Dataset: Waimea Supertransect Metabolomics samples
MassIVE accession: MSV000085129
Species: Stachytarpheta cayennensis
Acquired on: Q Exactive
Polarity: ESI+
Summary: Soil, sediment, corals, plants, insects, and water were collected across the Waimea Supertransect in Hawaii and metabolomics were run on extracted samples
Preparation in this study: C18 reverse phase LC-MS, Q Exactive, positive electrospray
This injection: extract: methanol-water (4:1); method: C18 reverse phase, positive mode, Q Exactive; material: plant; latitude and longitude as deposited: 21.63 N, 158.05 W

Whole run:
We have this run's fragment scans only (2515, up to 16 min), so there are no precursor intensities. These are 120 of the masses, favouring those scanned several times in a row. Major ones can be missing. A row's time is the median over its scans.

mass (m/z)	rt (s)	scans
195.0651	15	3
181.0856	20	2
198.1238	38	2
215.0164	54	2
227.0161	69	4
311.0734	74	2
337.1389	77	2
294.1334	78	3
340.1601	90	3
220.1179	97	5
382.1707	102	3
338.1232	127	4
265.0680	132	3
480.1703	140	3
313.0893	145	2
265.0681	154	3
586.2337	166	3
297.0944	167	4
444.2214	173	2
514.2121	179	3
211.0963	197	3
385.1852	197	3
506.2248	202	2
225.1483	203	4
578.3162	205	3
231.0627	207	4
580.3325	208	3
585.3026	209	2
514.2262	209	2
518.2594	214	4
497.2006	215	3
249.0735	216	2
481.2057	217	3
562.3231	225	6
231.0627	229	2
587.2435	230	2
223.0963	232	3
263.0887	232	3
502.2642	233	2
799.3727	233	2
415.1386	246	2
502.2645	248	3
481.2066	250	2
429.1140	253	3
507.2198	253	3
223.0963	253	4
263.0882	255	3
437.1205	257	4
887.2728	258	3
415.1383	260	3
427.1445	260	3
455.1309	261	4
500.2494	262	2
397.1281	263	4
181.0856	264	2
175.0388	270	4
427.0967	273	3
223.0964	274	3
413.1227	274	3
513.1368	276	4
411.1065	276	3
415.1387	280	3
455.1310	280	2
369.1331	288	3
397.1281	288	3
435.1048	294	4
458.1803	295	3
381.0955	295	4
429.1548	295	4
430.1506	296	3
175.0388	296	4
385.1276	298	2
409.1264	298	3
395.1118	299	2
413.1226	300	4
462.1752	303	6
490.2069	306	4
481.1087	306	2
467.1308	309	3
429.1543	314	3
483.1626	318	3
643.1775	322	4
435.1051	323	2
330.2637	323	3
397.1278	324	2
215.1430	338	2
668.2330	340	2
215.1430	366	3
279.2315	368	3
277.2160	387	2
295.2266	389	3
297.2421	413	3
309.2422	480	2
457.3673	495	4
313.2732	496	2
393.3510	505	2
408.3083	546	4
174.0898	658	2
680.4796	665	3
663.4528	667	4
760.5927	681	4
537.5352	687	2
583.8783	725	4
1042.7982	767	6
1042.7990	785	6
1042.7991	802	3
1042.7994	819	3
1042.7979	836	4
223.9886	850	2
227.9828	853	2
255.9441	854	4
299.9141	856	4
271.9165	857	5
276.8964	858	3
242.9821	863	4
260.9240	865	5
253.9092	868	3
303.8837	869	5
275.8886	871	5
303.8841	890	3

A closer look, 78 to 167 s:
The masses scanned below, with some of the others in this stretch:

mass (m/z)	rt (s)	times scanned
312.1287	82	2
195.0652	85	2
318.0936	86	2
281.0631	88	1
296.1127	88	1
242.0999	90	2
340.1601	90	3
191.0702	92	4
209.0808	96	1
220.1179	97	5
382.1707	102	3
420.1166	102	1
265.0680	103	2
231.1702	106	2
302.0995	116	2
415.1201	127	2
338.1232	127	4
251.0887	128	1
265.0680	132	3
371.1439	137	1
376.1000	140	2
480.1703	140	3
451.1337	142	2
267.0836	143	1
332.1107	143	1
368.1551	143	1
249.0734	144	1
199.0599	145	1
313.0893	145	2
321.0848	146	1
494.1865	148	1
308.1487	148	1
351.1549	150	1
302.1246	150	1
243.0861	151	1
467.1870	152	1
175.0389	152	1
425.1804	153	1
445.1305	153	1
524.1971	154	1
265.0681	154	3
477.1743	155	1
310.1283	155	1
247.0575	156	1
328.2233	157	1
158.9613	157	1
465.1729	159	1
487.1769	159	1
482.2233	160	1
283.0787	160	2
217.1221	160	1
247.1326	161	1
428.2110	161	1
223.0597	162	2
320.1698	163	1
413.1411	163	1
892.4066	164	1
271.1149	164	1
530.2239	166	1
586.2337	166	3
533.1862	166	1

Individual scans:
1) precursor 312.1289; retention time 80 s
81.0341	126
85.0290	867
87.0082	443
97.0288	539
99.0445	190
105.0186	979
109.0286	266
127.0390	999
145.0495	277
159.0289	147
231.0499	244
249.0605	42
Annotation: Ion C11H22NO9+, likely [M+NH4]+ of C11H18O9; structure open. (p = 0.99).
Possible structures for C11H18O9 [M+NH4]+ (probability): 0.19 CCOC1OC(COC(=O)CC(=O)O)C(O)C(O)C1O (in silico); 0.81 something else
Annotated peaks: m/z 249.0605 C9H13O8+; m/z 231.0499 C9H11O7+; m/z 159.0289 C6H7O5+; m/z 145.0495 C6H9O4+; m/z 127.0390 C6H7O3+; m/z 109.0286 C6H5O2+; m/z 105.0186 C3H5O4+; m/z 99.0445 C5H7O2+; m/z 97.0288 C5H5O2+; m/z 87.0082 C3H3O3+; m/z 85.0290 C4H5O2+; m/z 81.0341 C5H5O+

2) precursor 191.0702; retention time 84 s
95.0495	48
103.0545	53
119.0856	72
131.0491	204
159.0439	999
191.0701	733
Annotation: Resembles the [M+H-H2O]+ spectrum of Sinapyl alcohol (COc1cc(C=CCO)cc(OC)c1O, m/z 193.0859); the precursor differs by -H2. That gives C11H11O3+. Treat the relationship as a lead only.
Annotated peaks: m/z 191.0701 C11H11O3+ precursor; m/z 159.0439 C10H7O2+; m/z 131.0491 C9H7O+; m/z 119.0856 C9H11+; m/z 103.0545 C8H7+; m/z 95.0495 C6H7O+

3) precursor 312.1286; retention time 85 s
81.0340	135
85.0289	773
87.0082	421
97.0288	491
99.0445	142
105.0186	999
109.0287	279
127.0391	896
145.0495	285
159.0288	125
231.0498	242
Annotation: Ion C11H22NO9+, likely [M+NH4]+ of C11H18O9; structure open. (p = 0.99).
Possible structures for C11H18O9 [M+NH4]+ (probability): 0.19 CCOC1OC(COC(=O)CC(=O)O)C(O)C(O)C1O (in silico); 0.81 something else
Annotated peaks: m/z 231.0498 C9H11O7+; m/z 159.0288 C6H7O5+; m/z 145.0495 C6H9O4+; m/z 127.0391 C6H7O3+; m/z 109.0287 C6H5O2+; m/z 105.0186 C3H5O4+; m/z 99.0445 C5H7O2+; m/z 97.0288 C5H5O2+; m/z 87.0082 C3H3O3+; m/z 85.0289 C4H5O2+; m/z 81.0340 C5H5O+

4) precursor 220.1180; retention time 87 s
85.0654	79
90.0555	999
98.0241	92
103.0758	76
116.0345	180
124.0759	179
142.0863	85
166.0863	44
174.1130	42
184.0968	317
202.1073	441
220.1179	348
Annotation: Level 2: pantothenic acid | C9H17NO5 | [M+H]+ | CC(C)(CO)C(O)C(=O)NCCC(=O)O.
Annotated peaks: m/z 220.1179 C9H18NO5+ precursor; m/z 202.1073 C9H16NO4+; m/z 184.0968 C9H14NO3+; m/z 174.1130 C8H16NO3+; m/z 166.0863 C9H12NO2+; m/z 142.0863 C7H12NO2+; m/z 124.0759 C7H10NO+; m/z 116.0345 C4H6NO3+ (piece *C(=O)NCCC(=O)O); m/z 103.0758 C5H11O2+ (piece *C(O)C(C)(C)CO); m/z 98.0241 C4H4NO2+; m/z 90.0555 C3H8NO2+; m/z 85.0654 C5H9O+

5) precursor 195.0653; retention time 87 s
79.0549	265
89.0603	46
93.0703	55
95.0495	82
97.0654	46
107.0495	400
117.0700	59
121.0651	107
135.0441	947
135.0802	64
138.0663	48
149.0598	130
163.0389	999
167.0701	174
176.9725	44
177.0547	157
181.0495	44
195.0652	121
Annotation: Level 3: related to the [M+H-H2O]+ ion of Vanylglycol, COc1cc(C(O)CO)ccc1O, with +CO (+27.9949 Da). That gives C10H11O4+. The formula is firmer than the structure.
Annotated peaks: m/z 195.0652 C10H11O4+ precursor; m/z 181.0495 C9H9O4+; m/z 177.0547 C10H9O3+; m/z 167.0701 C9H11O3+; m/z 163.0389 C9H7O3+; m/z 149.0598 C9H9O2+; m/z 135.0441 C8H7O2+; m/z 121.0651 C8H9O+; m/z 107.0495 C7H7O+; m/z 95.0495 C6H7O+; m/z 79.0549 C6H7+

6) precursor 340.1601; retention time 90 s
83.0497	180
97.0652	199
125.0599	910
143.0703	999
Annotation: Ion formula probably C13H26NO9+. Another ion of the same compound would help confirm this. (p = 0.68).
Annotated peaks: m/z 143.0703 C7H11O3+; m/z 125.0599 C7H9O2+; m/z 97.0652 C6H9O+; m/z 83.0497 C5H7O+

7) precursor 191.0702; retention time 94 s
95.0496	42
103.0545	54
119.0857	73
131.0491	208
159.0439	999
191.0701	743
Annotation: Level 3: related to the [M+H-H2O]+ ion of Sinapyl alcohol, COc1cc(C=CCO)cc(OC)c1O, with -H2 (-2.0157 Da). Ion formula C11H11O3+. Treat the relationship as a lead only.
Annotated peaks: m/z 191.0701 C11H11O3+ precursor; m/z 159.0439 C10H7O2+; m/z 131.0491 C9H7O+; m/z 119.0857 C9H11+; m/z 103.0545 C8H7+; m/z 95.0496 C6H7O+

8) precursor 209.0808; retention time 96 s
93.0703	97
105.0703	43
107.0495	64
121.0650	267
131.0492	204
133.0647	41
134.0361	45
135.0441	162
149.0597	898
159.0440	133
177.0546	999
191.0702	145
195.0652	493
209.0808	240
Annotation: Composition C11H13O4+; not identified further. (p = 1.00).
Annotated peaks: m/z 209.0808 C11H13O4+ precursor; m/z 195.0652 C10H11O4+; m/z 191.0702 C11H11O3+; m/z 177.0546 C10H9O3+; m/z 159.0440 C10H7O2+; m/z 149.0597 C9H9O2+; m/z 135.0441 C8H7O2+; m/z 133.0647 C9H9O+; m/z 131.0492 C9H7O+; m/z 121.0650 C8H9O+; m/z 107.0495 C7H7O+; m/z 105.0703 C8H9+; m/z 93.0703 C7H9+

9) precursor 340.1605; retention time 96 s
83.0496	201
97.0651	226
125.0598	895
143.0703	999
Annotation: Tentative formulas, best first: C13H26NO9+ 0.61. The first would be C13H22O9 as [M+NH4]+. If C13H26NO9+: fragment formulas: 143.0703 C7H11O3+, 125.0598 C7H9O2+, 97.0651 C6H9O+, 83.0496 C5H7O+. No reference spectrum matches.

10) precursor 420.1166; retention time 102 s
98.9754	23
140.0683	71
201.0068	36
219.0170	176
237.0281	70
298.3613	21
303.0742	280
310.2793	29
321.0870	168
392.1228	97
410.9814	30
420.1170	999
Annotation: Mass differences fit CO to 392.1228. Tentative formulas, best first: C20H19N3NaO6+ 0.20. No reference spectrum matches.

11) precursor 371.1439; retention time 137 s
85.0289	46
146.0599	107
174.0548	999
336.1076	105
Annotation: Ion C16H23N2O8+, likely [M+NH4]+ of C16H19NO8; structure open. (p = 0.97).
Possible structures for C16H19NO8 [M+NH4]+ (probability): 0.13 O=C(O)Cc1cn(OC2OC(CO)C(O)C(O)C2O)c2ccccc12; 0.04 2-oxindole-3-acetyl-glucose, O=C(CC1C(=O)Nc2ccccc21)OC1OC(CO)C(O)C(O)C1O; 0.83 something else
Annotated peaks: m/z 336.1076 C16H18NO7+; m/z 174.0548 C10H8NO2+; m/z 146.0599 C9H8NO+; m/z 85.0289 C4H5O2+

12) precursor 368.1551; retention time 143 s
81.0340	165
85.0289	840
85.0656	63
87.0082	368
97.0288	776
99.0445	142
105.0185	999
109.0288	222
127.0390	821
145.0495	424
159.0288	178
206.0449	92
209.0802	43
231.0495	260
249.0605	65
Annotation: Ion C14H26NO10+, likely [M+NH4]+ of C14H22O10; structure open. (p = 0.99).
Annotated peaks: m/z 249.0605 C9H13O8+; m/z 209.0802 C11H13O4+; m/z 159.0288 C6H7O5+; m/z 145.0495 C6H9O4+; m/z 127.0390 C6H7O3+; m/z 109.0288 C6H5O2+; m/z 105.0185 C3H5O4+; m/z 99.0445 C5H7O2+; m/z 97.0288 C5H5O2+; m/z 87.0082 C3H3O3+; m/z 85.0656 C5H9O+; m/z 85.0289 C4H5O2+; m/z 81.0340 C5H5O+

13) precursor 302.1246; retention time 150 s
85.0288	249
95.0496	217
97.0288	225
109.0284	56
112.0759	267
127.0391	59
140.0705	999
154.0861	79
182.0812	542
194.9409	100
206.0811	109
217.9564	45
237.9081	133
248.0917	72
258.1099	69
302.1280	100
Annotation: Ion C13H20NO7+, likely [M+H]+ of C13H19NO7; structure open. (p = 0.83).
Possible structures for C13H19NO7 [M+H]+ (probability): 0.39 CCC1=C(C)C(=O)N(C2OC(CO)C(O)C(O)C2O)C1=O; 0.61 something else
Annotated peaks: m/z 248.0917 C13H14NO4+; m/z 206.0811 C11H12NO3+; m/z 182.0812 C9H12NO3+; m/z 154.0861 C8H12NO2+; m/z 140.0705 C7H10NO2+; m/z 127.0391 C6H7O3+; m/z 112.0759 C6H10NO+; m/z 109.0284 C6H5O2+; m/z 97.0288 C5H5O2+; m/z 95.0496 C6H7O+; m/z 85.0288 C4H5O2+

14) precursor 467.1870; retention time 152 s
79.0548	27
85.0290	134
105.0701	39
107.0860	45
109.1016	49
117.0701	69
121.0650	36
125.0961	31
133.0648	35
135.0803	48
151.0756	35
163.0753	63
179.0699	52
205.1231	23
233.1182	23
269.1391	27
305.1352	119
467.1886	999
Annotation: Ion C21H32NaO10+, likely [M+Na]+ of C21H32O10; structure open. Another ion of the same compound would help confirm this. (p = 0.84).
Annotated peaks: m/z 467.1886 C21H32NaO10+ precursor; m/z 269.1391 C14H21O5+; m/z 233.1182 C14H17O3+; m/z 205.1231 C13H17O2+; m/z 179.0699 C10H11O3+; m/z 163.0753 C10H11O2+; m/z 151.0756 C9H11O2+; m/z 135.0803 C9H11O+; m/z 133.0648 C9H9O+; m/z 125.0961 C8H13O+; m/z 121.0650 C8H9O+; m/z 117.0701 C9H9+; m/z 109.1016 C8H13+; m/z 107.0860 C8H11+; m/z 105.0701 C8H9+; m/z 85.0290 C4H5O2+; m/z 79.0548 C6H7+

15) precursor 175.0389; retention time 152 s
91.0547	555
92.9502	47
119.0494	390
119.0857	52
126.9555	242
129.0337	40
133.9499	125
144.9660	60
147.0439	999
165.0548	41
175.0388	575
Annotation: Composition C10H7O3+; not identified further. This scan alone may not settle the call. (p = 0.98).
Annotated peaks: m/z 175.0388 C10H7O3+ precursor; m/z 147.0439 C9H7O2+; m/z 129.0337 C9H5O+; m/z 119.0494 C8H7O+; m/z 91.0547 C7H7+

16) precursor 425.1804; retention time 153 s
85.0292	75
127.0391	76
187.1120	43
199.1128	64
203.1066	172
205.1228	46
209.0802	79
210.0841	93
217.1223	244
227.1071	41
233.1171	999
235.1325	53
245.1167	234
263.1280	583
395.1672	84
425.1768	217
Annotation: Composition C21H29O9+; not identified further. (p = 1.00).
Annotated peaks: m/z 425.1768 C21H29O9+ precursor; m/z 263.1280 C15H19O4+; m/z 245.1167 C15H17O3+; m/z 235.1325 C14H19O3+; m/z 233.1171 C14H17O3+; m/z 227.1071 C15H15O2+; m/z 217.1223 C14H17O2+; m/z 205.1228 C13H17O2+; m/z 203.1066 C13H15O2+; m/z 199.1128 C14H15O+; m/z 187.1120 C13H15O+; m/z 127.0391 C6H7O3+; m/z 85.0292 C4H5O2+

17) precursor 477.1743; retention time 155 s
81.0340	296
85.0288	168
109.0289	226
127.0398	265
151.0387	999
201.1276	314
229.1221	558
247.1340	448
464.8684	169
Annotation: Ion formula probably C24H29O10+. Another ion of the same compound would help confirm this. (p = 0.67).
Annotated peaks: m/z 247.1340 C15H19O3+; m/z 229.1221 C15H17O2+; m/z 201.1276 C14H17O+; m/z 151.0387 C8H7O3+; m/z 127.0398 C6H7O3+; m/z 109.0289 C6H5O2+; m/z 85.0288 C4H5O2+; m/z 81.0340 C5H5O+

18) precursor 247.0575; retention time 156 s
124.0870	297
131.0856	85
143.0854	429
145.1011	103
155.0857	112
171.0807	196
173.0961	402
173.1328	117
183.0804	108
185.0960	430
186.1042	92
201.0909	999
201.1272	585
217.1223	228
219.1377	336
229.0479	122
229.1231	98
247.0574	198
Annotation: Composition C11H12NaO5+; not identified further. Another ion of the same compound would help confirm this. Much of the strong signal is not assigned to this ion.

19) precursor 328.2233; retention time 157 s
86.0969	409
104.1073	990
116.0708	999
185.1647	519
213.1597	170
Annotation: Ion C16H30N3O4+, likely [M+H]+ of C16H29N3O4; structure open. (p = 0.94).
Possible structures for C16H29N3O4 [M+H]+ (probability): 0.29 Val-Leu-Pro, CC(C)CC(NC(=O)C(N)C(C)C)C(=O)N1CCCC1C(=O)O; 0.14 Val-Ile-Pro, CCC(C)C(NC(=O)C(N)C(C)C)C(=O)N1CCCC1C(=O)O; 0.06 Ile-Val-Pro, CCC(C)C(N)C(=O)NC(C(=O)N1CCCC1C(=O)O)C(C)C; 0.05 Leu-Val-Pro, CC(C)CC(N)C(=O)NC(C(=O)N1CCCC1C(=O)O)C(C)C; 0.46 something else
Annotated peaks: m/z 213.1597 C11H21N2O2+; m/z 185.1647 C10H21N2O+; m/z 116.0708 C5H10NO2+; m/z 104.1073 C5H14NO+; m/z 86.0969 C5H12N+

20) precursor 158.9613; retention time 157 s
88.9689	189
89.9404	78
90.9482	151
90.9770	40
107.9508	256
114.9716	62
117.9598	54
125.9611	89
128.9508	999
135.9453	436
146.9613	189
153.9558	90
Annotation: Reads as salt cluster ion. (p = 0.80)

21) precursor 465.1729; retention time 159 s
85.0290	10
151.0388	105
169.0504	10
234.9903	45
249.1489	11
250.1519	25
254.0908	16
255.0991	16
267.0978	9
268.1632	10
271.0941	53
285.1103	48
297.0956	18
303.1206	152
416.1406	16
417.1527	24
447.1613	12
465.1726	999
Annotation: Ion C21H30NaO10+, likely [M+Na]+ of C21H30O10; structure open. This scan alone may not settle the call. (p = 0.90).
Annotated peaks: m/z 465.1726 C21H30NaO10+ precursor; m/z 417.1527 C20H26NaO8+; m/z 303.1206 C15H20NaO5+; m/z 297.0956 C12H18NaO7+; m/z 285.1103 C15H18NaO4+; m/z 271.0941 C14H16NaO4+; m/z 255.0991 C14H16NaO3+; m/z 254.0908 C14H15NaO3+•; m/z 249.1489 C15H21O3+; m/z 169.0504 C8H9O4+; m/z 151.0388 C8H7O3+; m/z 85.0290 C4H5O2+

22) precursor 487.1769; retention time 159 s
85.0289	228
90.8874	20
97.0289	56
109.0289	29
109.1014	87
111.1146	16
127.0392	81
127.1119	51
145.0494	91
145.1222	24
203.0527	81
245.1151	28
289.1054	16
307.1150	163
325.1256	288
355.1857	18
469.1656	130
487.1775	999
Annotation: Mass differences fit C6H10O5 to 325.1256, C6H12O6 to 307.1150. Low-mass fragments fit 145.1222 C8H17O2+, 127.1119 C8H15O+, 127.0392 C6H7O3+, 109.1014 C8H13+, 109.0289 C6H5O2+, 97.0289 C5H5O2+, 85.0289 C4H5O2+. Tentative formulas, best first: C24H32NaO7S+ 0.23. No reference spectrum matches.

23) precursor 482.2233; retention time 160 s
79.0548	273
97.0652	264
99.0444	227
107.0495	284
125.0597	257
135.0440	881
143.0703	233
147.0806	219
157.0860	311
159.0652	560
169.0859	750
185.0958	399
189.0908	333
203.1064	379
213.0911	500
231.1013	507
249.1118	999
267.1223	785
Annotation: Ion formula probably C20H36NO12+. (p = 0.70).
Annotated peaks: m/z 249.1118 C14H17O4+; m/z 231.1013 C14H15O3+; m/z 213.0911 C14H13O2+; m/z 203.1064 C13H15O2+; m/z 189.0908 C12H13O2+; m/z 185.0958 C13H13O+; m/z 169.0859 C9H13O3+; m/z 159.0652 C7H11O4+; m/z 157.0860 C8H13O3+; m/z 147.0806 C10H11O+; m/z 143.0703 C7H11O3+; m/z 135.0440 C8H7O2+; m/z 125.0597 C7H9O2+; m/z 107.0495 C7H7O+; m/z 99.0444 C5H7O2+; m/z 97.0652 C6H9O+; m/z 79.0548 C6H7+

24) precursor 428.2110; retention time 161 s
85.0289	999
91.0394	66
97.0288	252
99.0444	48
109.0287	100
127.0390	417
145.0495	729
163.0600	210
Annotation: Ion C17H34NO11+, likely [M+NH4]+ of C17H30O11; structure open. (p = 0.98).
Possible structures for C17H30O11 [M+NH4]+ (probability): 0.35 CC(C)=CCOC1OC(COC2OC(CO)C(O)C(O)C2O)C(O)C(O)C1O; 0.03 Lentztrehalose B, CC(C)=CCOC1C(CO)OC(OC2OC(CO)C(O)C(O)C2O)C(O)C1O; 0.62 something else
Annotated peaks: m/z 163.0600 C6H11O5+; m/z 145.0495 C6H9O4+; m/z 127.0390 C6H7O3+; m/z 109.0287 C6H5O2+; m/z 99.0444 C5H7O2+; m/z 97.0288 C5H5O2+; m/z 91.0394 C3H7O3+; m/z 85.0289 C4H5O2+

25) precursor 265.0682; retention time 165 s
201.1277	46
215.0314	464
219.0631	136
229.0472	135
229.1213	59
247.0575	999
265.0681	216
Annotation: Ion formula probably C11H14NaO6+. (p = 0.68).
Possible structures for C11H14O6 [M+Na]+ (probability): 0.11 COC(=O)C1=COC(O)C2C(CO)=CCC12O (in silico); 0.06 COC(=O)C1=COC(O)=C2C(C)(O)CCC12O; 0.06 COC(=O)C1=COC(O)C2C(C)=CC(O)C12O; 0.05 COC(=O)C1=COC(O)C2C1C=CC2(O)CO; 0.72 something else
Annotated peaks: m/z 265.0681 C11H14NaO6+ precursor; m/z 247.0575 C11H12NaO5+; m/z 219.0631 C10H12NaO4+

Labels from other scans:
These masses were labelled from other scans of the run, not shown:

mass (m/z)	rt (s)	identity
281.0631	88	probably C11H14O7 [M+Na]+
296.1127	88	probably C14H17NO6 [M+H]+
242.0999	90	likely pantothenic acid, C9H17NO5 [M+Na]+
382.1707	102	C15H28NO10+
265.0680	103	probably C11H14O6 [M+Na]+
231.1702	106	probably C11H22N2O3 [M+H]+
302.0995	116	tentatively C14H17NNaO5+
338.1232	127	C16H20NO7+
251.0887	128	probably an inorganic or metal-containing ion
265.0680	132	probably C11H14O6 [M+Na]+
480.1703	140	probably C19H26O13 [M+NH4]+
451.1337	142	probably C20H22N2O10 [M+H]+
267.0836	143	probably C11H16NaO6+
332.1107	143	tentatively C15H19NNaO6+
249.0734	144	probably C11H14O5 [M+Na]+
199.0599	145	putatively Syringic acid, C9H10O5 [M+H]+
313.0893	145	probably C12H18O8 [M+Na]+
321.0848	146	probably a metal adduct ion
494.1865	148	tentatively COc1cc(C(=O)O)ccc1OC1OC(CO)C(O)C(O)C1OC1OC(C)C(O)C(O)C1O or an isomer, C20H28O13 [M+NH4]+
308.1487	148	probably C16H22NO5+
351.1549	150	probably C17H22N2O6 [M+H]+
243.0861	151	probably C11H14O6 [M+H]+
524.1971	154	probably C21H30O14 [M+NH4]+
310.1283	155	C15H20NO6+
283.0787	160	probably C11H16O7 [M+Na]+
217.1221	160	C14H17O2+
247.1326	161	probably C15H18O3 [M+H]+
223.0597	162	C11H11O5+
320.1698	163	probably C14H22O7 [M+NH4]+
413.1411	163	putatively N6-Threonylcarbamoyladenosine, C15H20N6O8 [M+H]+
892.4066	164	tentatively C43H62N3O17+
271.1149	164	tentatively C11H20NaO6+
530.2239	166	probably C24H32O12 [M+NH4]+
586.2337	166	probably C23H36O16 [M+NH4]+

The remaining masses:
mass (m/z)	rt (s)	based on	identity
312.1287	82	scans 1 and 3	probably C11H18O9 [M+NH4]+
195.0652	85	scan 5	C10H11O4+
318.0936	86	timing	probably [M+Na]+ of the molecule that gives 296.1127 (C14H17NO6)
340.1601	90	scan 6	tentatively C13H26NO9+
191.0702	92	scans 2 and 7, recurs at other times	C11H11O3+ (perhaps background, or a peak's tail)
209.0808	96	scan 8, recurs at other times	C11H13O4+ (perhaps background, or a peak's tail)
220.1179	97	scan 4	putatively pantothenic acid, C9H17NO5 [M+H]+
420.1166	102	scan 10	unknown
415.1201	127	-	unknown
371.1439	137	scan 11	probably C16H19NO8 [M+NH4]+
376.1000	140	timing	probably [M+Na]+ of the molecule that gives 371.1439 (C16H19NO8)
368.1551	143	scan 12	probably C14H22O10 [M+NH4]+
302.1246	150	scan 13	probably C13H19NO7 [M+H]+
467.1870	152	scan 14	probably C21H32O10 [M+Na]+
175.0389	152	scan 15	probably C10H7O3+
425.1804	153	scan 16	C21H29O9+
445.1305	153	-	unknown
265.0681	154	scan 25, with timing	probably [M+Na]+ of the molecule that gives 243.0861 (C11H14O6)
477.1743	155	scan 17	tentatively C24H29O10+
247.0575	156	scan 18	probably C11H12NaO5+ (the spectrum may be mixed)
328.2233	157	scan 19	probably C16H29N3O4 [M+H]+
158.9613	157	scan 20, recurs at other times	probably a salt cluster ion (perhaps background, or a peak's tail)
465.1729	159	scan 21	probably C21H30O10 [M+Na]+
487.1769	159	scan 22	unknown
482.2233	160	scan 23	tentatively C20H36NO12+
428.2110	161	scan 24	probably C17H30O11 [M+NH4]+
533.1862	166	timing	probably [M+H-2H2O]+ of the molecule that gives 586.2337 (C23H36O16)

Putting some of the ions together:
- At 88 s, 2 masses probably come from one molecule, C14H17NO6: 296.1127 [M+H]+ and 318.0936 [M+Na]+.
- At 137 s, 2 masses probably come from one molecule, C16H19NO8: 371.1439 [M+NH4]+ and 376.1000 [M+Na]+.
- At 151 s, 2 masses probably come from one molecule, C11H14O6: 243.0861 [M+H]+ and 265.0681 [M+Na]+.
- At 166 s, 2 masses probably come from one molecule, C23H36O16: 586.2337 [M+NH4]+ and 533.1862 [M+H-2H2O]+.